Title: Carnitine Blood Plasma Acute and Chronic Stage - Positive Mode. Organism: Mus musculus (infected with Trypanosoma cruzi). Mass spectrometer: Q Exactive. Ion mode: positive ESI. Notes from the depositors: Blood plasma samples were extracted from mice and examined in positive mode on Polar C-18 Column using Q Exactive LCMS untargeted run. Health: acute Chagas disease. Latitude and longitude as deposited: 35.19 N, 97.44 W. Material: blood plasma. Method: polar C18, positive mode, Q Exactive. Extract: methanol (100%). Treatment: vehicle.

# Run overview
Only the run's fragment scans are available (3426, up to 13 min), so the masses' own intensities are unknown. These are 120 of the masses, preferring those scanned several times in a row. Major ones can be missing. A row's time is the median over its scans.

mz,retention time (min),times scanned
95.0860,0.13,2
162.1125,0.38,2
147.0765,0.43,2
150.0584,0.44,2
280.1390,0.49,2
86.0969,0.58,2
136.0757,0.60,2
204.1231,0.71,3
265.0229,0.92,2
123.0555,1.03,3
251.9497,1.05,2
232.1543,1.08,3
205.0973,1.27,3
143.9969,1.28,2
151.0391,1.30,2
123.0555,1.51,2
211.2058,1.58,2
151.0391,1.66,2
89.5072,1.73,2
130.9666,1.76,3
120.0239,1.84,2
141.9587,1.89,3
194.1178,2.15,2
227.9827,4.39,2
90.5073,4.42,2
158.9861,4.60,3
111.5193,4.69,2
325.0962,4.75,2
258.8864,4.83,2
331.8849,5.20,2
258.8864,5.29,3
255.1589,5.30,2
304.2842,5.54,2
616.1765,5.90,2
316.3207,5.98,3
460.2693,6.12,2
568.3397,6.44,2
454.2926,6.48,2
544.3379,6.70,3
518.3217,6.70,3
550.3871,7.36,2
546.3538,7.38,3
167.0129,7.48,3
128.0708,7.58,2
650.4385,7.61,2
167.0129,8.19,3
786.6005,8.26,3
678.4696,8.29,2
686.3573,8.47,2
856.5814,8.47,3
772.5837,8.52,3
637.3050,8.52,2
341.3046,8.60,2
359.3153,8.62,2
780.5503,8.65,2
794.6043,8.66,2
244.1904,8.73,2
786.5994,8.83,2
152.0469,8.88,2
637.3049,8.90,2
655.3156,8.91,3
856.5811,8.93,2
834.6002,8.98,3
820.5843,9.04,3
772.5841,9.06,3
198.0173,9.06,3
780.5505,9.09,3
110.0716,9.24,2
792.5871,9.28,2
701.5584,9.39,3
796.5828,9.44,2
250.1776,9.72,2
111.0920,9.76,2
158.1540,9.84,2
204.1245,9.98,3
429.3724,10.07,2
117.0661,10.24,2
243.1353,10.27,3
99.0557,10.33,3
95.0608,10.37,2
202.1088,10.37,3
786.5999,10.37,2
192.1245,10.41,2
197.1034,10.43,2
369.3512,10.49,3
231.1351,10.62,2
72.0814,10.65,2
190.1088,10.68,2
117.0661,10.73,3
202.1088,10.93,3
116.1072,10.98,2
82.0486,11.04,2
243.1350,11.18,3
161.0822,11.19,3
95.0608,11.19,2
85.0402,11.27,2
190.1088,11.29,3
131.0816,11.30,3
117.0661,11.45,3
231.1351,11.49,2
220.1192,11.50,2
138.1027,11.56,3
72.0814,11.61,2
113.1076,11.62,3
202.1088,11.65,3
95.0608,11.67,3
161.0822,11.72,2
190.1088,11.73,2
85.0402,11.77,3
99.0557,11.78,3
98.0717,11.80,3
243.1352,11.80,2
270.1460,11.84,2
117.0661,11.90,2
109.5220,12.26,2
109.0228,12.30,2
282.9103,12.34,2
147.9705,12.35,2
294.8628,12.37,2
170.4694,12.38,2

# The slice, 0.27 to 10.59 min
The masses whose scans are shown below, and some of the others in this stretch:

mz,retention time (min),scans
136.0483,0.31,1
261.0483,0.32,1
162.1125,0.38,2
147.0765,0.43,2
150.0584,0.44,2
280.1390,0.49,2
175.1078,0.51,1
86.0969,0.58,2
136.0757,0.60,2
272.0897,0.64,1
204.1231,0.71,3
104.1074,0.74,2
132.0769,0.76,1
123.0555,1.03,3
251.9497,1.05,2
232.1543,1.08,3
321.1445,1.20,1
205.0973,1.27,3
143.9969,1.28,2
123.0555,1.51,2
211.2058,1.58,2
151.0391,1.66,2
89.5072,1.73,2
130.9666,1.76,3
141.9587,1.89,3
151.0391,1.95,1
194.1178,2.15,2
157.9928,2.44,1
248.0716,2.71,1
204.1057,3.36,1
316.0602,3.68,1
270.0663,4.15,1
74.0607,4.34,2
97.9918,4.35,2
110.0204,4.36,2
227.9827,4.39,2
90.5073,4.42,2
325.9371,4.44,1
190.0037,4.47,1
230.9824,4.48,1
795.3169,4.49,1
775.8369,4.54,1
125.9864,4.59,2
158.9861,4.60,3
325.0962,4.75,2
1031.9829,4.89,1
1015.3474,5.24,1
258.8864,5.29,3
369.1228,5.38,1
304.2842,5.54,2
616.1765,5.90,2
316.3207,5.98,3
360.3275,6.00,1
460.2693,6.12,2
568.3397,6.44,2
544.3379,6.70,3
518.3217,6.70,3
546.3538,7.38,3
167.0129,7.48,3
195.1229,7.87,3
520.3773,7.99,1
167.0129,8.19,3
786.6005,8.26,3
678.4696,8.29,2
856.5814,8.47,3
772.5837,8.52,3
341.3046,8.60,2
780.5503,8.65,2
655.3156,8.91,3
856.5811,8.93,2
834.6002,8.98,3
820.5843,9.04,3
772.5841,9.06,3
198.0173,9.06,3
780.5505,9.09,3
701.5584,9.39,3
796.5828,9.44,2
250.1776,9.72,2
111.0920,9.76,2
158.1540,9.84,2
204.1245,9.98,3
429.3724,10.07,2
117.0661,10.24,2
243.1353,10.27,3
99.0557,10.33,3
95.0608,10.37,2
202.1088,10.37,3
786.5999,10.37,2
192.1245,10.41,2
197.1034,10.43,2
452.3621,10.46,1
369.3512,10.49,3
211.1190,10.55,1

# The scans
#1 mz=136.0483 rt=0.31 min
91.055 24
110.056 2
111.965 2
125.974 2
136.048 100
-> The ion is C4H7N3NaO+. Another ion of the same compound would help confirm this.

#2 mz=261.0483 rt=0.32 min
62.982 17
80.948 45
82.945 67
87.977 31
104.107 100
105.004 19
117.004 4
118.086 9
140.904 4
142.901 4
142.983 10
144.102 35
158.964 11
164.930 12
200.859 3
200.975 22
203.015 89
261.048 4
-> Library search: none. Formula: undetermined.

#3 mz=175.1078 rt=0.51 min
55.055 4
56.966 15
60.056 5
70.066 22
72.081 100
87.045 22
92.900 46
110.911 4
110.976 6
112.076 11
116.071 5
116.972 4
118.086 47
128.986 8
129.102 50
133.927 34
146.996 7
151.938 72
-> Tentatively Gly-Val, CC(C)C(NC(=O)CN)C(=O)O or a related isomer (C7H14N2O3, [M+H]+). (p = 0.60). Class: Carboxylic acids and derivatives.
Assigned peaks: 55.055: C4H7+; 70.066: C4H8N+; 72.081: C4H10N+; 87.045: C4H7O2+ loss of C3H8N2O; 112.076: C6H10NO+ loss of CH5NO2; 116.071: C5H10NO2+ loss of C2H5NO; 118.086: C5H12NO2+ loss of C2H3NO; 129.102: C6H13N2O+ loss of CH2O2

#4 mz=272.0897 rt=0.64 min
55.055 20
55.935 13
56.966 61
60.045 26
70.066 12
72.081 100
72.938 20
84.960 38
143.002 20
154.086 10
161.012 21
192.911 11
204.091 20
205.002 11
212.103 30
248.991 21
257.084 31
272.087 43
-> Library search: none. Formula: undetermined. Fragments with one fitting formula: 72.081 C4H10N+, 70.066 C4H8N+, 60.045 C2H6NO+, 55.055 C4H7+.

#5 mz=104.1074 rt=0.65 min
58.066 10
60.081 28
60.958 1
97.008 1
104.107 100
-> Likely Choline, C[N+](C)(C)CCO (C5H14NO, [M]+). (p = 0.90). Class: Organonitrogen compounds.
Chance of each structure for C5H14NO [M]+: Choline, C[N+](C)(C)CCO, p=0.90; none of these, p=0.10
Assigned peaks: 58.066: C3H8N+ dimethyliminium; 60.081: C3H10N+ protonated trimethylamine; 104.107: C5H14NO+ precursor

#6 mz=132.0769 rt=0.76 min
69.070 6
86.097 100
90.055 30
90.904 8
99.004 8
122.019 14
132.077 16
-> The ion is C4H10N3O2+. Much of the strong signal is not assigned to this ion.

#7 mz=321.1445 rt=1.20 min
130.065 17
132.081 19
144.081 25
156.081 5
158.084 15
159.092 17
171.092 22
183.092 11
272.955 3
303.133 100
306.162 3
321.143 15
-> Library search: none. Formula: undetermined. Losses from the precursor: C6H10O5 to 159.092. Fragments with one fitting formula: 171.092 C11H11N2+, 159.092 C10H11N2+, 144.081 C10H10N+, 132.081 C9H10N+, 130.065 C9H8N+.

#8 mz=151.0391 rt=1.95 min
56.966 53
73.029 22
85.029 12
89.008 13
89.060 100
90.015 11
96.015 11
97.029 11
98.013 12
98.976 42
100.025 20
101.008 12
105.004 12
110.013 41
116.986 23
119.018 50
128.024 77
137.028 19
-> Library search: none. Formula: undetermined. Fragments with one fitting formula: 97.029 C5H5O2+, 89.060 C4H9O2+, 85.029 C4H5O2+, 73.029 C3H5O2+.

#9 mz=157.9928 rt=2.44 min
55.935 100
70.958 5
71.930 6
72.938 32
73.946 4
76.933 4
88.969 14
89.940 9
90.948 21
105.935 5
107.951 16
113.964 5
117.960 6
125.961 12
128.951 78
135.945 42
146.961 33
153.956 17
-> Reads as inorganic or metal-containing ion. (p = 0.80)

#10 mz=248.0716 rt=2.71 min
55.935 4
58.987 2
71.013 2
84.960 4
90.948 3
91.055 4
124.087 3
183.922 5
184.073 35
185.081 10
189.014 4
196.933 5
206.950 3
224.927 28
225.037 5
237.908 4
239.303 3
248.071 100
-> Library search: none. Formula: undetermined. Fragments with one fitting formula: 124.087 C6H10N3+, 91.055 C7H7+, 71.013 C3H3O2+.

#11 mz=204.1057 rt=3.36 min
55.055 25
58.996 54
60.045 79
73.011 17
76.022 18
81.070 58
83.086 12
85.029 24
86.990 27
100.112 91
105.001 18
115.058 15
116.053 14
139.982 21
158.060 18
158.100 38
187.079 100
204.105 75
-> [M+H]+ of C9H17NO2S; best candidate, uncertain: 2-pentyl-1,3-thiazolidine-4-carboxylic acid, CCCCCC1NC(C(=O)O)CS1. (p = 0.50).
Chance of each structure for C9H17NO2S [M+H]+: 2-pentyl-1,3-thiazolidine-4-carboxylic acid, CCCCCC1NC(C(=O)O)CS1, p=0.50; 2-pentan-2-yl-1,3-thiazolidine-4-carboxylic acid, CCCC(C)C1NC(C(=O)O)CS1, p=0.06; none of these, p=0.44
Assigned peaks: 55.055: C4H7+; 58.996: C2H3S+; 60.045: C2H6NO+; 73.011: C3H5S+; 76.022: C2H6NS+; 81.070: C6H9+; 83.086: C6H11+; 85.029: C4H5O2+; 86.990: C3H3OS+; 100.112: C6H14N+; 105.001: C3H5O2S+ loss of C6H13N; 115.058: C6H11S+ loss of C3H7NO2; 116.053: C5H10NS+ loss of C4H8O2; 158.100: C8H16NS+ loss of CH2O2; 187.079: C9H15O2S+ loss of NH3; 204.105: C9H18NO2S+ precursor

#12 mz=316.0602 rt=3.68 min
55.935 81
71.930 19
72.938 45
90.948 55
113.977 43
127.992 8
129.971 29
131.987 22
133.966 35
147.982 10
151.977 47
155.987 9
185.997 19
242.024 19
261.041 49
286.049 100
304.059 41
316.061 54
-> Reads as inorganic or metal-containing ion. (p = 0.80)

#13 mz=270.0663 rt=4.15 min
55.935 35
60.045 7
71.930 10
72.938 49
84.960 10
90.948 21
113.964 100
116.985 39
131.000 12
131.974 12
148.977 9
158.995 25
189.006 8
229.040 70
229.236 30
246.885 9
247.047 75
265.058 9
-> Likely iron adduct ion: FeC10H18N2O3+. (p = 0.87)

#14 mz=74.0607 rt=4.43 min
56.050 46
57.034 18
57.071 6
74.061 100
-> Tentative composition C3H8NO+. (p = 0.89).
Chance of each structure for C3H7NO [M+H]+: 2-aminoprop-2-en-1-ol, C=C(N)CO, p=0.15; N-Methylacetamide, CNC(C)=O, p=0.11; Propanamide, CCC(N)=O, p=0.09; 3-aminoprop-2-en-1-ol, NC=CCO, p=0.08; Aminoacetone, CC(=O)CN, p=0.07; none of these, p=0.50
Assigned peaks: 56.050: C3H6N+ loss of H2O; 57.034: C3H5O+ loss of NH3; 74.061: C3H8NO+ precursor

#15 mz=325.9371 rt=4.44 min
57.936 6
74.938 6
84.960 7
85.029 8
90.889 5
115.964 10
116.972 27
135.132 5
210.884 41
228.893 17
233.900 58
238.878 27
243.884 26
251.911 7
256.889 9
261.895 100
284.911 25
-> Reads as inorganic or metal-containing ion. (p = 0.80)

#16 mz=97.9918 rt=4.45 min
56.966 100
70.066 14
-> Reads as inorganic or metal-containing ion. (p = 0.80)

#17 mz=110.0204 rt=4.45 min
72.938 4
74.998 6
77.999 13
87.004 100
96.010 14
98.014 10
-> Reads as inorganic or metal-containing ion. This scan alone may not settle the call. (p = 0.90)

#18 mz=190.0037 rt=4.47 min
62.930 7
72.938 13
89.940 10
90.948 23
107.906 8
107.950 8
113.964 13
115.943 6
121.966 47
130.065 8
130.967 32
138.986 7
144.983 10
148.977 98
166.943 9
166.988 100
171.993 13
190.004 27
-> Reads as inorganic or metal-containing ion. (p = 0.80)

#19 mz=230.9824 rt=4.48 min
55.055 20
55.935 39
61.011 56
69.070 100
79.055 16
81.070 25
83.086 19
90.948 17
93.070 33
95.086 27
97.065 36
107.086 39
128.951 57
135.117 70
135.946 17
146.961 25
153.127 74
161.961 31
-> Likely iron adduct ion: FeC6H9NO5+. (p = 0.86)

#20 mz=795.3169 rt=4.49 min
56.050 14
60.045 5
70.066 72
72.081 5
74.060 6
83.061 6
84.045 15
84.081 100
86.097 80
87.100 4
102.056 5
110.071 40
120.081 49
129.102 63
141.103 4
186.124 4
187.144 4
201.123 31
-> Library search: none. Formula: undetermined. Fragments with one fitting formula: 129.102 C6H13N2O+, 120.081 C8H10N+, 110.071 C5H8N3+, 86.097 C5H12N+, 84.081 C5H10N+, 84.045 C4H6NO+, 83.061 C4H7N2+, 74.060 C3H8NO+, 70.066 C4H8N+, 60.045 C2H6NO+, 56.050 C3H6N+.

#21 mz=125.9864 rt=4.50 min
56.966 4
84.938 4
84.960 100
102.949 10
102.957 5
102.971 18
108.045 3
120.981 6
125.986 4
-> Likely calcium adduct ion: CaC3H4NO2+. (p = 0.65)

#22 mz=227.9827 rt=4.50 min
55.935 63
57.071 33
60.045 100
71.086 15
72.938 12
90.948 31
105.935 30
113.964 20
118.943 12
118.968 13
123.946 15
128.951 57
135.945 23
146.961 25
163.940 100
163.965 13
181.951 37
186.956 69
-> Reads as inorganic or metal-containing ion. (p = 0.80)

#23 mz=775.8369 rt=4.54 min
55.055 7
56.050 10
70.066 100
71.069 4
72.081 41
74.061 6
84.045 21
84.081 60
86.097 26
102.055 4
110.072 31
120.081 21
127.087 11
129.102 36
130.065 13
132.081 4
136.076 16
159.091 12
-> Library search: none. Formula: undetermined. Fragments with one fitting formula: 159.091 C10H11N2+, 130.065 C9H8N+, 120.081 C8H10N+, 110.072 C5H8N3+, 86.097 C5H12N+, 84.081 C5H10N+, 84.045 C4H6NO+, 74.061 C3H8NO+, 72.081 C4H10N+, 70.066 C4H8N+, 56.050 C3H6N+, 55.055 C4H7+.

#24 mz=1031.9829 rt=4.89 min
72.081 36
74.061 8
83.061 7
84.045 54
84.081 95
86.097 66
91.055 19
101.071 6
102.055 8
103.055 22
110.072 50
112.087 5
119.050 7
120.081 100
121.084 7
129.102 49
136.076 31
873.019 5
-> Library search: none. Formula: undetermined. Fragments with one fitting formula: 136.076 C8H10NO+, 120.081 C8H10N+, 110.072 C5H8N3+, 103.055 C8H7+, 102.055 C4H8NO2+, 101.071 C4H9N2O+, 91.055 C7H7+, 86.097 C5H12N+, 84.081 C5H10N+, 84.045 C4H6NO+, 83.061 C4H7N2+, 74.061 C3H8NO+, 72.081 C4H10N+.

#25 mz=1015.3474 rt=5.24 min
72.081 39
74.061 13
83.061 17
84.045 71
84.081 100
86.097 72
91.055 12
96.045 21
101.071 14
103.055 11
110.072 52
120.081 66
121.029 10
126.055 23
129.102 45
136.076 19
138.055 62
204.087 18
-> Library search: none. Formula: undetermined. Fragments with one fitting formula: 136.076 C8H10NO+, 120.081 C8H10N+, 110.072 C5H8N3+, 103.055 C8H7+, 101.071 C4H9N2O+, 96.045 C5H6NO+, 91.055 C7H7+, 86.097 C5H12N+, 84.081 C5H10N+, 84.045 C4H6NO+, 83.061 C4H7N2+, 74.061 C3H8NO+, 72.081 C4H10N+.

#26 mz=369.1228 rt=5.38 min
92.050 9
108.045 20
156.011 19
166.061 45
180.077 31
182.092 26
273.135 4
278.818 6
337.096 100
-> C15H21N4O5S+; most likely C15H20N4O5S as [M+H]+. No structure assigned. (p = 0.98).
Assigned peaks: 92.050: C6H6N+; 108.045: C6H6NO+; 156.011: C6H6NO2S+; 166.061: C7H8N3O2+; 180.077: C8H10N3O2+; 182.092: C8H12N3O2+

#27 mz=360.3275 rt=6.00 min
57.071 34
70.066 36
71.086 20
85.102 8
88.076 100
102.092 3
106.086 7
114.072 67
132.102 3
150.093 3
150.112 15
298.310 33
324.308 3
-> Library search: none. Formula: undetermined. Fragments with one fitting formula: 150.112 C6H16NO3+, 106.086 C4H12NO2+, 88.076 C4H10NO+, 85.102 C6H13+, 71.086 C5H11+, 70.066 C4H8N+, 57.071 C4H9+.

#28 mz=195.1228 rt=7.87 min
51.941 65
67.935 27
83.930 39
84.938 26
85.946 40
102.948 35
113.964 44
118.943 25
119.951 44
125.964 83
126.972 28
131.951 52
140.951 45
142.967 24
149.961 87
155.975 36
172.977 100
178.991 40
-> Reads as inorganic or metal-containing ion. (p = 0.80)

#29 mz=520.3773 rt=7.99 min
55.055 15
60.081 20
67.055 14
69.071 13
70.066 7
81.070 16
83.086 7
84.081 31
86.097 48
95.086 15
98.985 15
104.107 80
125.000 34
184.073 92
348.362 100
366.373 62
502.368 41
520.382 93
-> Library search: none. Ranked ion formulas (unconfirmed): C27H55NO6P+, score 0.84. The first would be C27H54NO6P as [M+H]+. Under C27H55NO6P+: assigned product ions: 502.368 C27H53NO5P+, 366.373 C24H48NO+, 348.362 C24H46N+, 184.073 C5H15NO4P+, 125.000 C2H6O4P+, 104.107 C5H14NO+, 98.985 H4O4P+, 95.086 C7H11+, 86.097 C5H12N+, 84.081 C5H10N+, 83.086 C6H11+, 81.070 C6H9+, 70.066 C4H8N+, 69.071 C5H9+, 67.055 C5H7+, 60.081 C3H10N+, 55.055 C4H7+. Losses from the precursor: H2O to 502.368.

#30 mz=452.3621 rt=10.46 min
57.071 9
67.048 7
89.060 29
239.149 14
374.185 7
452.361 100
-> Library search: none. Formula: undetermined. Fragments with one fitting formula: 89.060 C4H9O2+, 57.071 C4H9+.

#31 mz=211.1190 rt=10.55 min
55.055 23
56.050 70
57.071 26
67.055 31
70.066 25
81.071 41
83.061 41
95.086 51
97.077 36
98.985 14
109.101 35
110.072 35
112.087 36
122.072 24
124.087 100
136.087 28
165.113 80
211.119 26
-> Tentative composition C9H15N4O2+. This scan alone may not settle the call. (p = 0.73).
Assigned peaks: 55.055: C4H7+; 56.050: C3H6N+; 57.071: C4H9+; 67.055: C5H7+; 70.066: C4H8N+; 81.071: C6H9+; 83.061: C4H7N2+; 95.086: C7H11+; 97.077: C5H9N2+; 110.072: C5H8N3+; 112.087: C5H10N3+ loss of C4H5NO2; 122.072: C6H8N3+ loss of C3H7NO2; 124.087: C6H10N3+ loss of C3H5NO2; 136.087: C7H10N3+ loss of C2H5NO2; 165.113: C8H13N4+ loss of CH2O2; 211.119: C9H15N4O2+ precursor

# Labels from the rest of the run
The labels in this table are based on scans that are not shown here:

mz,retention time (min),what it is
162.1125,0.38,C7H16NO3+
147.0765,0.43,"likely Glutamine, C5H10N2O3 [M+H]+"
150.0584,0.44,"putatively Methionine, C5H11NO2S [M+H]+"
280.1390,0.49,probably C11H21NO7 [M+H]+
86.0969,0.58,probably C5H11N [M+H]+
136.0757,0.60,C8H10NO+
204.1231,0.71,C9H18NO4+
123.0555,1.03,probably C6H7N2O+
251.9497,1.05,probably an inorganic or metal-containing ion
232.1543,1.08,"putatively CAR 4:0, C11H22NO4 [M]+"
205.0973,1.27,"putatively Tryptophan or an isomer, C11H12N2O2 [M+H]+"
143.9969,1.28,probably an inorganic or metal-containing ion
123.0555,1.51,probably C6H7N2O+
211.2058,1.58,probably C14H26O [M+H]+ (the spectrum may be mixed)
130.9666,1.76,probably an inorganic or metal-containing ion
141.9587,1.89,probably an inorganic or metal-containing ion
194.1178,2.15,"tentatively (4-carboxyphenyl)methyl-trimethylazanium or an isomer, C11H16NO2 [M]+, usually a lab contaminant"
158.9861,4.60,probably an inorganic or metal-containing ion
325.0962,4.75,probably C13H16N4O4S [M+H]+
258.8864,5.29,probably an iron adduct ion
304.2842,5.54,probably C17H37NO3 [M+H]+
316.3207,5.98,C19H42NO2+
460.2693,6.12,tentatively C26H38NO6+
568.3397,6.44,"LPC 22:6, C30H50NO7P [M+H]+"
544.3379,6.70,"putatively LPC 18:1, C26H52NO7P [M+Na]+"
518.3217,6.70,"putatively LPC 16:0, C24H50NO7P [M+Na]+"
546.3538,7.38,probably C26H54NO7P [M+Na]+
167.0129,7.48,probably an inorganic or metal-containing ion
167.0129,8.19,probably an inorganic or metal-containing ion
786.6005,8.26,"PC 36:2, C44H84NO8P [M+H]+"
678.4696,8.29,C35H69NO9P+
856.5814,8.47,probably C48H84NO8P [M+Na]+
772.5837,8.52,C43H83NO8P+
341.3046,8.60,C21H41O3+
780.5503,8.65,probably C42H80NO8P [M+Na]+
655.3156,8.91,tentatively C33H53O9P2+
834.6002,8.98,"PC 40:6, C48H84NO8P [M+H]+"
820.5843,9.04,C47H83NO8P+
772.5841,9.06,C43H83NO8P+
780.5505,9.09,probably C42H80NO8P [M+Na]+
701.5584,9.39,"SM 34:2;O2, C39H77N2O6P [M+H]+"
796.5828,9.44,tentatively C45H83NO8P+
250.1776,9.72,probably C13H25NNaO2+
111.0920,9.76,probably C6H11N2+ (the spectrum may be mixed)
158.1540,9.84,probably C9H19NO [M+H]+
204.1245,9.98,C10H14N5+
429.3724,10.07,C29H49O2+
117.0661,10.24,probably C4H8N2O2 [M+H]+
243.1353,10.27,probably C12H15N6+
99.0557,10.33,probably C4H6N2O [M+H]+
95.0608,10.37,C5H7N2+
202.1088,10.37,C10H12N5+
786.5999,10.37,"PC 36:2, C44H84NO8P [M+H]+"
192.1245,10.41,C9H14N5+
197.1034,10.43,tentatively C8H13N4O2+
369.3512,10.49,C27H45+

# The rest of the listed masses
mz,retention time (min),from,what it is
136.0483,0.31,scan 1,probably C4H7N3NaO+
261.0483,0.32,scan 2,unlabelled
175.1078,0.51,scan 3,"tentatively Gly-Val or an isomer, C7H14N2O3 [M+H]+"
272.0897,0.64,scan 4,unlabelled
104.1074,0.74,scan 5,"likely Choline, C5H14NO [M]+"
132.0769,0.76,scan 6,probably C4H10N3O2+ (the spectrum may be mixed)
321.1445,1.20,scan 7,unlabelled
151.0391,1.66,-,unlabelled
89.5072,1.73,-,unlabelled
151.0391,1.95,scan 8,unlabelled
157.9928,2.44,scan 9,probably an inorganic or metal-containing ion
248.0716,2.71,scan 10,unlabelled
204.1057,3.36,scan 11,"tentatively 2-pentyl-1,3-thiazolidine-4-carboxylic acid, C9H17NO2S [M+H]+"
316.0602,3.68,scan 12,probably an inorganic or metal-containing ion
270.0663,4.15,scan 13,probably an iron adduct ion
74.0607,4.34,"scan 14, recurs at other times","tentatively C3H8NO+ (perhaps background, or a peak's tail)"
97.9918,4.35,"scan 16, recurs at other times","probably an inorganic or metal-containing ion (perhaps background, or a peak's tail)"
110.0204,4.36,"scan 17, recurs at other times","probably an inorganic or metal-containing ion (perhaps background, or a peak's tail)"
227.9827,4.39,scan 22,probably an inorganic or metal-containing ion
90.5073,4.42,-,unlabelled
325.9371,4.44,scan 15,probably an inorganic or metal-containing ion
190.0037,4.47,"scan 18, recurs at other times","probably an inorganic or metal-containing ion (perhaps background, or a peak's tail)"
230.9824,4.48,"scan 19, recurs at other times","probably an iron adduct ion (perhaps background, or a peak's tail)"
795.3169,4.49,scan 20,unlabelled
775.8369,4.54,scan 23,unlabelled
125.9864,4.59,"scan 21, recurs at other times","probably a calcium adduct ion (perhaps background, or a peak's tail)"
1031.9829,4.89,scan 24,unlabelled
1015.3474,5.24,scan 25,unlabelled
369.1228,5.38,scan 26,probably C15H20N4O5S [M+H]+
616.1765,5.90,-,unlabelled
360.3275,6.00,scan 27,unlabelled
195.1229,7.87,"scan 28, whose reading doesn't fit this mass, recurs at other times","unlabelled (perhaps background, or a peak's tail)"
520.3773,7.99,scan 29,unlabelled
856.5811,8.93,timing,probably [M+Na]+ of the molecule that gives 834.6002 (PC 40:6)
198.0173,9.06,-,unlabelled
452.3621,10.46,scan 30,unlabelled
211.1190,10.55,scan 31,tentatively C9H15N4O2+

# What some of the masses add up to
- At 8.98 min, 2 masses probably come from one molecule, PC 40:6 (C48H84NO8P): 834.6002 [M+H]+ and 856.5811 [M+Na]+.